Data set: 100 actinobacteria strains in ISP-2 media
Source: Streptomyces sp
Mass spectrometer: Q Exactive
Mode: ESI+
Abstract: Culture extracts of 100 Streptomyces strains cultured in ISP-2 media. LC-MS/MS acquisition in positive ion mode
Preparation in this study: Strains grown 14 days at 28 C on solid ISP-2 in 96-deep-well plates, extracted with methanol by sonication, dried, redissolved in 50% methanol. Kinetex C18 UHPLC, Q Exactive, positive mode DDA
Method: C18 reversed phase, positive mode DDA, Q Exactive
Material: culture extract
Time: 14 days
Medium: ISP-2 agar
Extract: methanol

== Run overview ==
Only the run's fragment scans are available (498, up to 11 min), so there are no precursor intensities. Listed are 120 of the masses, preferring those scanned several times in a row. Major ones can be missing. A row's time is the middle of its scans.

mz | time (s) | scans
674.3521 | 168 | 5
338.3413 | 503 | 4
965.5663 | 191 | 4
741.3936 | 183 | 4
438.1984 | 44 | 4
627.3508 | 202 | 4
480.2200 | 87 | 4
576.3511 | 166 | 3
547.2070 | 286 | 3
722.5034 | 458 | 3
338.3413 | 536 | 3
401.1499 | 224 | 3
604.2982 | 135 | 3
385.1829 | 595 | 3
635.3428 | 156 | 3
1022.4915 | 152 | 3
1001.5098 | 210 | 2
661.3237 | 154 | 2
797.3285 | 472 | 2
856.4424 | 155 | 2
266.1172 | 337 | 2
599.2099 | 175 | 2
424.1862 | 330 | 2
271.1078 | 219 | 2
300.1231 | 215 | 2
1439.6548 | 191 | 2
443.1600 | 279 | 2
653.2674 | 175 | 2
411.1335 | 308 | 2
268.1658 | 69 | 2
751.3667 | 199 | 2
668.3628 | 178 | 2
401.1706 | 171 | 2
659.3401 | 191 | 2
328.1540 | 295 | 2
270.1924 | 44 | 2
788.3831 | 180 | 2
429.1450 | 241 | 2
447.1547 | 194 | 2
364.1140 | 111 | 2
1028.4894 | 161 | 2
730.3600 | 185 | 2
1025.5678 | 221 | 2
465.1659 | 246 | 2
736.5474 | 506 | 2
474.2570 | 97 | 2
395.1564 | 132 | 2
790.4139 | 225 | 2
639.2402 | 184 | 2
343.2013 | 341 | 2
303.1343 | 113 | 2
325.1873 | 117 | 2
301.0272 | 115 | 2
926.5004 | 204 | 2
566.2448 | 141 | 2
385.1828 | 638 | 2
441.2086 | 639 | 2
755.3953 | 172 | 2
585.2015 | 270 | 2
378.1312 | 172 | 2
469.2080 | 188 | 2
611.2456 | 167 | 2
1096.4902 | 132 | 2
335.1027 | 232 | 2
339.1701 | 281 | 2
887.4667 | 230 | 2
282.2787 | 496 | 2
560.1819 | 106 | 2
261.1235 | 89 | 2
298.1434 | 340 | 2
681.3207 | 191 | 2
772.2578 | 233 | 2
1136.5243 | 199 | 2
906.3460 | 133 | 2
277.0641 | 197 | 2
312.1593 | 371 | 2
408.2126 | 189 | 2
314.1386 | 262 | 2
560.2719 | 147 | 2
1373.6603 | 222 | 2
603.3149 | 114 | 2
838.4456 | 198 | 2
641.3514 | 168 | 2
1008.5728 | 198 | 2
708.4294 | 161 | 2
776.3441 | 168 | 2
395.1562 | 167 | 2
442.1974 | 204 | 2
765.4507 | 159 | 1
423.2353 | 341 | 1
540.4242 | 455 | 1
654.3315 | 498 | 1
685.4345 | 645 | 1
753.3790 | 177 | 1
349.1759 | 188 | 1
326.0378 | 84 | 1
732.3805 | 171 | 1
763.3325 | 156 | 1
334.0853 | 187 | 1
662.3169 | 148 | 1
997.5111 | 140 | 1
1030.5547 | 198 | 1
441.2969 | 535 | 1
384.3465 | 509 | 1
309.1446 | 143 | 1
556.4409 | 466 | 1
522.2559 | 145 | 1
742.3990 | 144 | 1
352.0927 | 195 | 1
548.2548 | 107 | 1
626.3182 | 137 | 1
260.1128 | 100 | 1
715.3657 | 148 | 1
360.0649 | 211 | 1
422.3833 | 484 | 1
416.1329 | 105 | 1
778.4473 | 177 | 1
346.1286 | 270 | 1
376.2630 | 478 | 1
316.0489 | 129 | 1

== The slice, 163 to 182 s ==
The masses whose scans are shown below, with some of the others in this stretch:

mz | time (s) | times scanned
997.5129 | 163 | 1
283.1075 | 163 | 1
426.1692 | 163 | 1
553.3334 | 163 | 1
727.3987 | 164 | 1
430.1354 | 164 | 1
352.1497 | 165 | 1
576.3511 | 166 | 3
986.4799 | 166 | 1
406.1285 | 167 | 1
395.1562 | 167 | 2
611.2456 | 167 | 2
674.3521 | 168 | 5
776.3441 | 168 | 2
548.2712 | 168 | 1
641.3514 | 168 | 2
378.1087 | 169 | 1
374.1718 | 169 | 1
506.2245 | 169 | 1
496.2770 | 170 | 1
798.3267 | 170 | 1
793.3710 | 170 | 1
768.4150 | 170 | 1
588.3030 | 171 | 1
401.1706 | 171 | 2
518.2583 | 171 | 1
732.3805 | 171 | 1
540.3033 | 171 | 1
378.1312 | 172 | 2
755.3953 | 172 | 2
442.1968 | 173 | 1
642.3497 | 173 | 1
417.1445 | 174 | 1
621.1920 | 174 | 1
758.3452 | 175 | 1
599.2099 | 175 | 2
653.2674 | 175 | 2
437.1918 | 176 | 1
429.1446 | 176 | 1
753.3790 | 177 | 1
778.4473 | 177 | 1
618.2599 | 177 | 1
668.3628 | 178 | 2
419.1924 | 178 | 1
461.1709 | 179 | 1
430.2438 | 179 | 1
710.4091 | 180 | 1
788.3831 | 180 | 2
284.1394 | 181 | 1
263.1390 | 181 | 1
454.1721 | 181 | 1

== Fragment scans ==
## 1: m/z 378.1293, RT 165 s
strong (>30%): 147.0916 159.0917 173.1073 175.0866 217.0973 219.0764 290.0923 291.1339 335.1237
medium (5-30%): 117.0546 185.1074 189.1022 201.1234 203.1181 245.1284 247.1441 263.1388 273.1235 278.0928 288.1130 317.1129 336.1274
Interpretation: Ion formula C17H20N3O7+; adduct and structure open. Another ion of the same compound would help confirm this. (p = 0.91).
Annotated peaks:
- 117.0546: C5H9O3+
- 147.0916: C9H11N2+
- 159.0917: C10H11N2+
- 173.1073: C11H13N2+
- 175.0866: C10H11N2O+
- 185.1074: C12H13N2+
- 189.1022: C11H13N2O+
- 203.1181: C12H15N2O+
- 217.0973: C12H13N2O2+
- 219.0764: C11H11N2O3+
- 245.1284: C14H17N2O2+
- 247.1441: C14H19N2O2+
- 263.1388: C14H19N2O3+
- 273.1235: C15H17N2O3+
- 278.0928: C16H12N3O2+
- 291.1339: C15H19N2O4+ loss of C2HNO3
- 317.1129: C16H17N2O5+ loss of CH3NO2
- 335.1237: C16H19N2O6+ loss of HNCO

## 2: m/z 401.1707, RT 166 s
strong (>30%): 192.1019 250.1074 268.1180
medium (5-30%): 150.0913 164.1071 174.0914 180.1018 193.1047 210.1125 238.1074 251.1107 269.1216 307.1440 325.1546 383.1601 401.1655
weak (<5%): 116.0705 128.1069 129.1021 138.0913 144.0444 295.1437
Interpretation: Likely formula C21H24N2O6 ([M+H]+, ion C21H25N2O6+). (p = 0.96).
Annotated peaks:
- 144.0444: C9H6NO+
- 150.0913: C9H12NO+
- 164.1071: C10H14NO+
- 174.0914: C11H12NO+
- 180.1018: C10H14NO2+
- 192.1019: C11H14NO2+
- 210.1125: C11H16NO3+
- 238.1074: C12H16NO4+
- 250.1074: C13H16NO4+
- 268.1180: C13H18NO5+
- 295.1437: C18H19N2O2+
- 307.1440: C19H19N2O2+ loss of C2H6O4
- 325.1546: C19H21N2O3+ loss of C2H4O3
- 383.1601: C21H23N2O5+ loss of H2O

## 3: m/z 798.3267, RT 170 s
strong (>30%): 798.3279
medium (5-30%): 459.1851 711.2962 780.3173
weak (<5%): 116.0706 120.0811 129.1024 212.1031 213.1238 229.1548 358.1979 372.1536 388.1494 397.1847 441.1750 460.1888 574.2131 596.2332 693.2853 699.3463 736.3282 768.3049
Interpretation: Likely formula C35H49N7O13 ([M+Na]+, ion C35H49N7NaO13+). Another ion of the same compound would help confirm this. (p = 0.89).
Annotated peaks:
- 116.0706: C5H10NO2+
- 120.0811: C8H10N+
- 212.1031: C9H14N3O3+
- 213.1238: C10H17N2O3+
- 229.1548: C11H21N2O3+
- 736.3282: C34H47N7NaO10+ loss of CH2O3
- 780.3173: C35H47N7NaO12+ loss of H2O
- 798.3279: precursor

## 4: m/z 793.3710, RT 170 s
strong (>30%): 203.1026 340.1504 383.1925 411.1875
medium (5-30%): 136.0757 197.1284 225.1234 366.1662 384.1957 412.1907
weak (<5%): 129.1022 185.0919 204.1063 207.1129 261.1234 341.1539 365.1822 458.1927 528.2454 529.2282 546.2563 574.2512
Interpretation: Appears at about the same time as scan 3, and the two masses fit one molecule, C35H49N7O13, as [M+Na]+ there and [M+NH4]+ here. That would make the ion C35H53N8O13+.
Annotated peaks:
- 136.0757: C8H10NO+
- 197.1284: C10H17N2O2+
- 203.1026: C8H15N2O4+
- 225.1234: C11H17N2O3+

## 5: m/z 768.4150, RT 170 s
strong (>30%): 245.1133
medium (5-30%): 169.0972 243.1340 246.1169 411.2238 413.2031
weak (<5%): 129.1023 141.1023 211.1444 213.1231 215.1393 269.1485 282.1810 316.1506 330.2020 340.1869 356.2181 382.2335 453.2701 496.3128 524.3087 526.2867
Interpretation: Ion formula probably C35H58N7O12+. (p = 0.71).
Annotated peaks:
- 169.0972: C8H13N2O2+
- 282.1810: C14H24N3O3+

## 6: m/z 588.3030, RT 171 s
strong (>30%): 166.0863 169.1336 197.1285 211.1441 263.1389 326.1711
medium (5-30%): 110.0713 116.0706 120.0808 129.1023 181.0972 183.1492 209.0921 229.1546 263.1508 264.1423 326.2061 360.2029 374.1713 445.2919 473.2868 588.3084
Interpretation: Likely formula C29H41N5O8 ([M+H]+, ion C29H42N5O8+). (p = 0.98). Class: Polypeptides.
Ranked candidates for C29H41N5O8 [M+H]+:
- CC(C)C(NC(=O)C1CCCN1)C(=O)NC(CCC(=O)O)C(=O)N1CCCC1C(=O)NC(Cc1ccccc1)C(=O)O (0.49)
- something else (0.51)
Annotated peaks:
- 110.0713: C5H8N3+
- 116.0706: C5H10NO2+
- 120.0808: C8H10N+
- 166.0863: C9H12NO2+
- 169.1336: C9H17N2O+
- 181.0972: C9H13N2O2+
- 183.1492: C10H19N2O+
- 197.1285: C10H17N2O2+
- 209.0921: C10H13N2O3+
- 211.1441: C11H19N2O2+
- 229.1546: C11H21N2O3+
- 263.1389: C14H19N2O3+
- 263.1508: C13H19N4O2+
- 326.1711: C15H24N3O5+
- 326.2061: C16H28N3O4+
- 374.1713: C19H24N3O5+
- 588.3084: precursor

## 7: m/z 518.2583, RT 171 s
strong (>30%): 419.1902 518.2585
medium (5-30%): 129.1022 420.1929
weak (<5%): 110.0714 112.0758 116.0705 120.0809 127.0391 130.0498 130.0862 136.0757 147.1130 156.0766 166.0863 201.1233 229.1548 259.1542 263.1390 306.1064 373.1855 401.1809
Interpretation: Likely formula C23H37N5O7 ([M+Na]+, ion C23H37N5NaO7+). (p = 0.81).
Ranked candidates for C23H37N5O7 [M+Na]+:
- CC(C)CC(NC(=O)C1CCCN1C(=O)CNC(=O)C1CCC(=O)N1)C(=O)NC(C(=O)O)C(C)C (in silico) (0.06)
- CCC(C)C(NC(=O)C1CCCN1C(=O)CNC(=O)C1CCC(=O)N1)C(=O)NC(C(=O)O)C(C)C (in silico) (0.06)
- something else (0.88)
Annotated peaks:
- 110.0714: C5H8N3+
- 116.0705: C5H10NO2+
- 120.0809: C8H10N+
- 130.0498: C5H8NO3+
- 166.0863: C9H12NO2+
- 201.1233: C9H17N2O3+
- 229.1548: C11H21N2O3+
- 263.1390: C14H19N2O3+
- 306.1064: C12H17N3NaO5+
- 518.2585: precursor

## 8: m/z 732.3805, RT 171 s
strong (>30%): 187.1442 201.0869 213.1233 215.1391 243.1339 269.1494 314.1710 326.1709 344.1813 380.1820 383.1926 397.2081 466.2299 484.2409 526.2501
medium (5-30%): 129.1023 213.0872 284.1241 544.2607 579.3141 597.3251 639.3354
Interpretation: No annotation.

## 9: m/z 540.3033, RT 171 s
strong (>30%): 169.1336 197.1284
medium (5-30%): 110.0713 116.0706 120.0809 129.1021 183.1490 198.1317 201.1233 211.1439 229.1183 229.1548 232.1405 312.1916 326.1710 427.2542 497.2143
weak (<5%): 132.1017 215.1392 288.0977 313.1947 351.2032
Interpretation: Likely formula C25H41N5O8 ([M+H]+, ion C25H42N5O8+). (p = 0.98). Class: Polypeptides.
Annotated peaks:
- 110.0713: C5H8N3+
- 116.0706: C5H10NO2+
- 120.0809: C8H10N+
- 169.1336: C9H17N2O+
- 183.1490: C10H19N2O+
- 197.1284: C10H17N2O2+
- 201.1233: C9H17N2O3+
- 211.1439: C11H19N2O2+
- 229.1183: C10H17N2O4+
- 229.1548: C11H21N2O3+
- 232.1405: C8H18N5O3+
- 312.1916: C15H26N3O4+
- 326.1710: C15H24N3O5+
- 427.2542: C20H35N4O6+

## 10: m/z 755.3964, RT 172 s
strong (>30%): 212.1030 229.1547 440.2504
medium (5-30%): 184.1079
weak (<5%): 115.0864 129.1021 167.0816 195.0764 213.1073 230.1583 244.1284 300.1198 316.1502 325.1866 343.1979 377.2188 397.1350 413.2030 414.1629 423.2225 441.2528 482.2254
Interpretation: Likely formula C33H54N8O12 ([M+H]+, ion C33H55N8O12+). (p = 0.93).
Annotated peaks:
- 167.0816: C8H11N2O2+
- 184.1079: C8H14N3O2+
- 212.1030: C9H14N3O3+
- 229.1547: C11H21N2O3+

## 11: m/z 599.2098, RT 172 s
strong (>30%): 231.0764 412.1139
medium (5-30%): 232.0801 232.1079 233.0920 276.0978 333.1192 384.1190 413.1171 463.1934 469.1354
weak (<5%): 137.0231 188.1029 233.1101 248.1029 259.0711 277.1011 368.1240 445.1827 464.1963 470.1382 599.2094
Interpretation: Likely formula C27H30N6O10 ([M+H]+, ion C27H31N6O10+). (p = 0.98).
Ranked candidates for C27H30N6O10 [M+H]+:
- O=C(CNC(=O)C(CCCNC(=O)c1cccc(O)c1O)NC(=O)c1c(O)ccc2ocnc12)NC1CCCN(O)C1=O (0.18)
- something else (0.82)
Annotated peaks:
- 231.0764: C12H11N2O3+
- 232.1079: C12H14N3O2+
- 233.0920: C12H13N2O3+
- 276.0978: C13H14N3O4+
- 384.1190: C19H18N3O6+
- 412.1139: C20H18N3O7+
- 463.1934: C20H27N6O7+
- 469.1354: C22H21N4O8+
- 599.2094: precursor

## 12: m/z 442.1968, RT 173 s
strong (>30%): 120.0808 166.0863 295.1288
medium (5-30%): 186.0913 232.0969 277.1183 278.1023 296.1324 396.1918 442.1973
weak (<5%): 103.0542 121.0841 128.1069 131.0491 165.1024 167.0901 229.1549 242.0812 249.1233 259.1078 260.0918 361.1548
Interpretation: Likely formula C23H27N3O6 ([M+H]+, ion C23H28N3O6+). (p = 1.00).
Ranked candidates for C23H27N3O6 [M+H]+:
- NC(Cc1ccccc1)C(=O)NC(CCC(=O)NC(Cc1ccccc1)C(=O)O)C(=O)O (in silico) (0.16)
- Phe-Glu-Phe, NC(Cc1ccccc1)C(=O)NC(CCC(=O)O)C(=O)NC(Cc1ccccc1)C(=O)O (0.07)
- something else (0.77)
Annotated peaks:
- 120.0808: C8H10N+
- 165.1024: C9H13N2O+
- 166.0863: C9H12NO2+
- 186.0913: C12H12NO+
- 232.0969: C13H14NO3+
- 277.1183: C14H17N2O4+
- 278.1023: C14H16NO5+
- 295.1288: C14H19N2O5+
- 396.1918: C22H26N3O4+ loss of CH2O2
- 442.1973: precursor

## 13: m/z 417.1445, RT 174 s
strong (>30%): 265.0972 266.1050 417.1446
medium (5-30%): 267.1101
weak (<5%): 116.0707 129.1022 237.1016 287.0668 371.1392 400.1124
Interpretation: Ion formula probably C24H21N2O5+. (p = 0.79).
Ranked candidates for C24H20N2O5 [M+H]+:
- COC(=O)c1ccccc1OCc1cc(-c2nc3ccccc3c(=O)[nH]2)ccc1OC (0.11)
- something else (0.89)
Annotated peaks:
- 265.0972: C16H13N2O2+
- 266.1050: C16H14N2O2+•
- 371.1392: C23H19N2O3+ loss of CH2O2
- 417.1446: precursor

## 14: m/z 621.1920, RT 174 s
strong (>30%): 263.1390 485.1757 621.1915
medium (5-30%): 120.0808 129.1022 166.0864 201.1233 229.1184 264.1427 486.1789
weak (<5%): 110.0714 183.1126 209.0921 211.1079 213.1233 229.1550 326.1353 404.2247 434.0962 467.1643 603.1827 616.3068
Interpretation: Elutes with scan 11, and together they fit one molecule, C27H30N6O10, as [M+H]+ there and [M+Na]+ here. So this ion is probably C27H30N6NaO10+.
Annotated peaks:
- 120.0808: C8H10N+
- 166.0864: C9H12NO2+
- 201.1233: C9H17N2O3+
- 209.0921: C10H13N2O3+
- 229.1550: C11H21N2O3+
- 263.1390: C14H19N2O3+
- 621.1915: precursor

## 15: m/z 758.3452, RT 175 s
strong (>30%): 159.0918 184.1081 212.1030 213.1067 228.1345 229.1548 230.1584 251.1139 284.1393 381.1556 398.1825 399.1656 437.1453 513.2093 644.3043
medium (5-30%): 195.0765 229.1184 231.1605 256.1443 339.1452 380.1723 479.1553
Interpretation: Likely formula C34H47N9O11 ([M+H]+, ion C34H48N9O11+). (p = 0.89). Class: Polypeptides.
Ranked candidates for C34H47N9O11 [M+H]+:
- CC(C)C(NC(=O)C(CCC(N)=O)NC(=O)C(CC(=O)O)NC(=O)C(Cc1c[nH]c2ccccc12)NC(=O)C1CCCN1C(=O)C(N)CC(N)=O)C(=O)O (in silico) (0.10)
- something else (0.90)
Annotated peaks:
- 159.0918: C10H11N2+
- 184.1081: C8H14N3O2+
- 195.0765: C9H11N2O3+
- 212.1030: C9H14N3O3+
- 228.1345: C10H18N3O3+
- 229.1548: C11H21N2O3+
- 256.1443: C15H18N3O+
- 284.1393: C16H18N3O2+
- 644.3043: C30H42N7O9+

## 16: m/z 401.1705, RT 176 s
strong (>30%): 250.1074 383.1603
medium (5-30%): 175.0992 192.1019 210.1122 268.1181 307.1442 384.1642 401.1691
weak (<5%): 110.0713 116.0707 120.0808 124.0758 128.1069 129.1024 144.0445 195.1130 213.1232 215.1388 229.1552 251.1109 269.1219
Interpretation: Ion formula C21H25N2O6+; adduct and structure open. (p = 0.98).
Annotated peaks:
- 116.0707: C5H10NO2+
- 175.0992: C11H13NO+•
- 192.1019: C11H14NO2+
- 210.1122: C11H16NO3+
- 250.1074: C13H16NO4+
- 268.1181: C13H18NO5+
- 307.1442: C19H19N2O2+ loss of C2H6O4
- 383.1603: C21H23N2O5+ loss of H2O
- 401.1691: precursor

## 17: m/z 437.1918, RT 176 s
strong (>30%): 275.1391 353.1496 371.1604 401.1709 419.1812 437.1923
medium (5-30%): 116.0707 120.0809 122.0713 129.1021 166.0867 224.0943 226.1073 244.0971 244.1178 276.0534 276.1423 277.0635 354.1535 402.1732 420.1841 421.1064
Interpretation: Likely formula C21H28N2O8 ([M+H]+, ion C21H29N2O8+). (p = 0.88).
Annotated peaks:
- 116.0707: C5H10NO2+
- 120.0809: C8H10N+
- 166.0867: C9H12NO2+
- 224.0943: C14H12N2O+•
- 226.1073: C11H16NO4+
- 244.0971: C14H14NO3+
- 244.1178: C11H18NO5+
- 275.1391: C15H19N2O3+
- 353.1496: C20H21N2O4+
- 371.1604: C20H23N2O5+
- 401.1709: C21H25N2O6+ loss of 2 H2O
- 419.1812: C21H27N2O7+ loss of H2O
- 437.1923: precursor

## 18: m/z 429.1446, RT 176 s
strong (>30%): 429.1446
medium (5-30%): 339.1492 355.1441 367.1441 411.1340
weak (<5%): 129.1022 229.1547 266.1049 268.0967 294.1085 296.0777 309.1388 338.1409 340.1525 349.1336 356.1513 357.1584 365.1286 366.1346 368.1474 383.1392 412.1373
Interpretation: Likely formula C25H20N2O5 ([M+H]+, ion C25H21N2O5+). (p = 0.84).
Annotated peaks:
- 309.1388: C22H17N2+
- 339.1492: C23H19N2O+ loss of C2H2O4
- 355.1441: C23H19N2O2+ loss of C2H2O3
- 356.1513: C23H20N2O2+•
- 357.1584: C23H21N2O2+ loss of C2O3
- 365.1286: C24H17N2O2+ loss of CH2O2 + H2O
- 367.1441: C24H19N2O2+ loss of CH2O3
- 383.1392: C24H19N2O3+ loss of CH2O2
- 411.1340: C25H19N2O4+ loss of H2O
- 429.1446: precursor

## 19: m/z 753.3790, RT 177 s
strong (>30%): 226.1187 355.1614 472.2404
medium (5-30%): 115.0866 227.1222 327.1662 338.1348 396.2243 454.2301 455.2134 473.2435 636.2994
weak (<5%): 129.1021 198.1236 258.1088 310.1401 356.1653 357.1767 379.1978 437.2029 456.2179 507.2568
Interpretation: Likely formula C33H52N8O12 ([M+H]+, ion C33H53N8O12+). (p = 0.79).
Annotated peaks:
- 115.0866: C5H11N2O+
- 198.1236: C9H16N3O2+
- 226.1187: C10H16N3O3+

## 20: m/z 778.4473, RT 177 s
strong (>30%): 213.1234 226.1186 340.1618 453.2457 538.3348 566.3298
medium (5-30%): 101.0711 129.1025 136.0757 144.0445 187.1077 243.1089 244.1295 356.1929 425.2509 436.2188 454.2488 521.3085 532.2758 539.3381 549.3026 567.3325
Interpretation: [M+H]+ of C36H59N9O10; a weak lead is CCC(C)C(NC(=O)C(CC(N)=O)NC(=O)C(CCC(N)=O)NC(=O)C1CCCN1C(=O)C(N)CC(C)C)C(=O)N1CCCC1C(=O)N1CCCC1C(=O)O or something close to it. (p = 0.51). Class: Polypeptides.
Ranked candidates for C36H59N9O10 [M+H]+:
- CCC(C)C(NC(=O)C(CC(N)=O)NC(=O)C(CCC(N)=O)NC(=O)C1CCCN1C(=O)C(N)CC(C)C)C(=O)N1CCCC1C(=O)N1CCCC1C(=O)O (0.24)
- something else (0.76)
Annotated peaks:
- 101.0711: C4H9N2O+
- 136.0757: C8H10NO+
- 144.0445: C9H6NO+
- 187.1077: C8H15N2O3+
- 213.1234: C10H17N2O3+
- 226.1186: C10H16N3O3+
- 532.2758: C26H38N5O7+
- 549.3026: C26H41N6O7+

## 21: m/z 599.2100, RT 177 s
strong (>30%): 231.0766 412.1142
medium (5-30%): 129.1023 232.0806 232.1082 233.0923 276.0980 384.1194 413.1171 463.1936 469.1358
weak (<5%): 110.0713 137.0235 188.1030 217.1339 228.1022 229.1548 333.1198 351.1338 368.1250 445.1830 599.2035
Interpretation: Likely formula C27H30N6O10 ([M+H]+, ion C27H31N6O10+). (p = 0.98). Class: Carboxylic acids and derivatives.
Ranked candidates for C27H30N6O10 [M+H]+:
- O=C(CNC(=O)C(CCCNC(=O)c1cccc(O)c1O)NC(=O)c1c(O)ccc2ocnc12)NC1CCCN(O)C1=O (0.18)
- something else (0.82)
Annotated peaks:
- 231.0766: C12H11N2O3+
- 232.1082: C12H14N3O2+
- 233.0923: C12H13N2O3+
- 276.0980: C13H14N3O4+
- 384.1194: C19H18N3O6+
- 412.1142: C20H18N3O7+
- 463.1936: C20H27N6O7+
- 469.1358: C22H21N4O8+
- 599.2035: precursor

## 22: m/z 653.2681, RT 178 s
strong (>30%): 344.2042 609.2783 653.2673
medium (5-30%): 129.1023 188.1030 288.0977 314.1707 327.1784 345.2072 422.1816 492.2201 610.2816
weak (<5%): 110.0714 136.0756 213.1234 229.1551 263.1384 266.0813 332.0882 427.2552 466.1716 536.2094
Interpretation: Losses from the precursor: CO2 to 609.2783.

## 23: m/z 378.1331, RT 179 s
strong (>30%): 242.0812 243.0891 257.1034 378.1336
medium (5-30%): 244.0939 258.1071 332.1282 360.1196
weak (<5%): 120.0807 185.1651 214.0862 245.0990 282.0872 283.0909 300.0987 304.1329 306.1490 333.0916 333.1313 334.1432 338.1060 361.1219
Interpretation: Ion formula probably C22H20NO5+. (p = 0.79).
Ranked candidates for C22H19NO5 [M+H]+:
- CN1CC(=Cc2ccc(C(=O)O)cc2)C(=O)C(=Cc2ccc(C(=O)O)cc2)C1 (0.12)
- COc1cc(C=Nc2cccc(O)c2)ccc1OCc1ccc(C(=O)O)cc1 (0.04)
- something else (0.84)
Annotated peaks:
- 242.0812: C14H12NO3+
- 243.0891: C14H13NO3+•
- 257.1034: C15H15NO3+•
- 332.1282: C21H18NO3+ loss of CH2O2
- 378.1336: precursor

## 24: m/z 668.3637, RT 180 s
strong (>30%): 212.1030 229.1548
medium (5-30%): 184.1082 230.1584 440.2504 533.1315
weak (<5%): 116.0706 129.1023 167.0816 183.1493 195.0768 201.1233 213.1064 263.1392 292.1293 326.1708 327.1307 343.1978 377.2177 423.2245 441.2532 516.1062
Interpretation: Likely formula C30H49N7O10 ([M+H]+, ion C30H50N7O10+). (p = 0.98).
Annotated peaks:
- 184.1082: C8H14N3O2+
- 201.1233: C9H17N2O3+
- 212.1030: C9H14N3O3+
- 229.1548: C11H21N2O3+

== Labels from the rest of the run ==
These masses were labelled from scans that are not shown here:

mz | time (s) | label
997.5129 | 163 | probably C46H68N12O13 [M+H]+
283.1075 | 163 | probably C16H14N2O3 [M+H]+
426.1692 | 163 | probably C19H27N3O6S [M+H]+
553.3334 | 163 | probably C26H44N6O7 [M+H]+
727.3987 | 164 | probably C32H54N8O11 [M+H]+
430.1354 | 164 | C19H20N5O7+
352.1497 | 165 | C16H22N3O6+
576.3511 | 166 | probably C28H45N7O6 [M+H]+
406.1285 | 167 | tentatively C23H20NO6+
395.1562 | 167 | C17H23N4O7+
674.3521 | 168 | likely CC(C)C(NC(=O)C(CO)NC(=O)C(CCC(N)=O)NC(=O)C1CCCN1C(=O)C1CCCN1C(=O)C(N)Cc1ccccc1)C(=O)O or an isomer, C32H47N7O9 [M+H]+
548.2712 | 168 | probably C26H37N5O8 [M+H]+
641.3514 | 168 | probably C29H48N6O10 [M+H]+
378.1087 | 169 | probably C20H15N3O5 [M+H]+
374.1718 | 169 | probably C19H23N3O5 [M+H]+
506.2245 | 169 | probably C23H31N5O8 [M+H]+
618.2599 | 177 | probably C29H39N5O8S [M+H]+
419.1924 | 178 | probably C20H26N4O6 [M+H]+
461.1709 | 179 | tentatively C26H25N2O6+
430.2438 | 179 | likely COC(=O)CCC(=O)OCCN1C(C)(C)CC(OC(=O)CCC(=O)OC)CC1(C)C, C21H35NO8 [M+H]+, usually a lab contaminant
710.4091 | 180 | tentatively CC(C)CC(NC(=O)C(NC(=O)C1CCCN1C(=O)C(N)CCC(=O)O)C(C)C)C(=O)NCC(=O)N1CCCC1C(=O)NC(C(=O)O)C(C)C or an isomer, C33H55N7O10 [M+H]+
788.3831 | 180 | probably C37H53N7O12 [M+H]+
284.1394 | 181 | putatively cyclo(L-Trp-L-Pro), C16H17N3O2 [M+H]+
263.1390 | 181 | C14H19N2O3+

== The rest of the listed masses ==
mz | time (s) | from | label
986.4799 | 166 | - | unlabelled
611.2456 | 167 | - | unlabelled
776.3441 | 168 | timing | probably [M+H]+ of the molecule that gives 793.3710 (C35H49N7O13)
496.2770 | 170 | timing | probably [M+H]+ of the molecule that gives 518.2583 (C23H37N5O7)
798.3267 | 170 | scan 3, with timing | probably [M+Na]+ of the molecule that gives 793.3710 (C35H49N7O13)
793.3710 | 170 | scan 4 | probably C35H49N7O13 [M+NH4]+
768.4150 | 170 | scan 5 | tentatively C35H58N7O12+
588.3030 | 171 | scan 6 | probably C29H41N5O8 [M+H]+
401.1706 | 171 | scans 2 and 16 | probably C21H24N2O6 [M+H]+
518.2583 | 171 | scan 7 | probably C23H37N5O7 [M+Na]+
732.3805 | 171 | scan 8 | unlabelled
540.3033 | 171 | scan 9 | probably C25H41N5O8 [M+H]+
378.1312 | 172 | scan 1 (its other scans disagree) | probably C17H20N3O7+
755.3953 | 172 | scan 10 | probably C33H54N8O12 [M+H]+
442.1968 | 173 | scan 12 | probably C23H27N3O6 [M+H]+
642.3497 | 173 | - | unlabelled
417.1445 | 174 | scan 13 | tentatively C24H21N2O5+
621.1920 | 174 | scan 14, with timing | probably [M+Na]+ of the molecule that gives 599.2099 (C27H30N6O10)
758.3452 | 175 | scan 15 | probably C34H47N9O11 [M+H]+
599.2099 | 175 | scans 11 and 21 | probably C27H30N6O10 [M+H]+
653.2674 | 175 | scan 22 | unlabelled
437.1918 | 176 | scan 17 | probably C21H28N2O8 [M+H]+
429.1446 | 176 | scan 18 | probably C25H20N2O5 [M+H]+
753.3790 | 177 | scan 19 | probably C33H52N8O12 [M+H]+
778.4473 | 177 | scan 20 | tentatively CCC(C)C(NC(=O)C(CC(N)=O)NC(=O)C(CCC(N)=O)NC(=O)C1CCCN1C(=O)C(N)CC(C)C)C(=O)N1CCCC1C(=O)N1CCCC1C(=O)O or an isomer, C36H59N9O10 [M+H]+
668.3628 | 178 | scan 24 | probably C30H49N7O10 [M+H]+
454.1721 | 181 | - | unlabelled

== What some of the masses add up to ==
- At 170 s, 3 masses probably come from one molecule, C35H49N7O13: 793.3710 [M+NH4]+, 776.3441 [M+H]+ and 798.3267 [M+Na]+.
- At 171 s, 2 masses probably come from one molecule, C23H37N5O7: 518.2583 [M+Na]+ and 496.2770 [M+H]+.
- At 175 s, 2 masses probably come from one molecule, C27H30N6O10: 599.2099 [M+H]+ and 621.1920 [M+Na]+.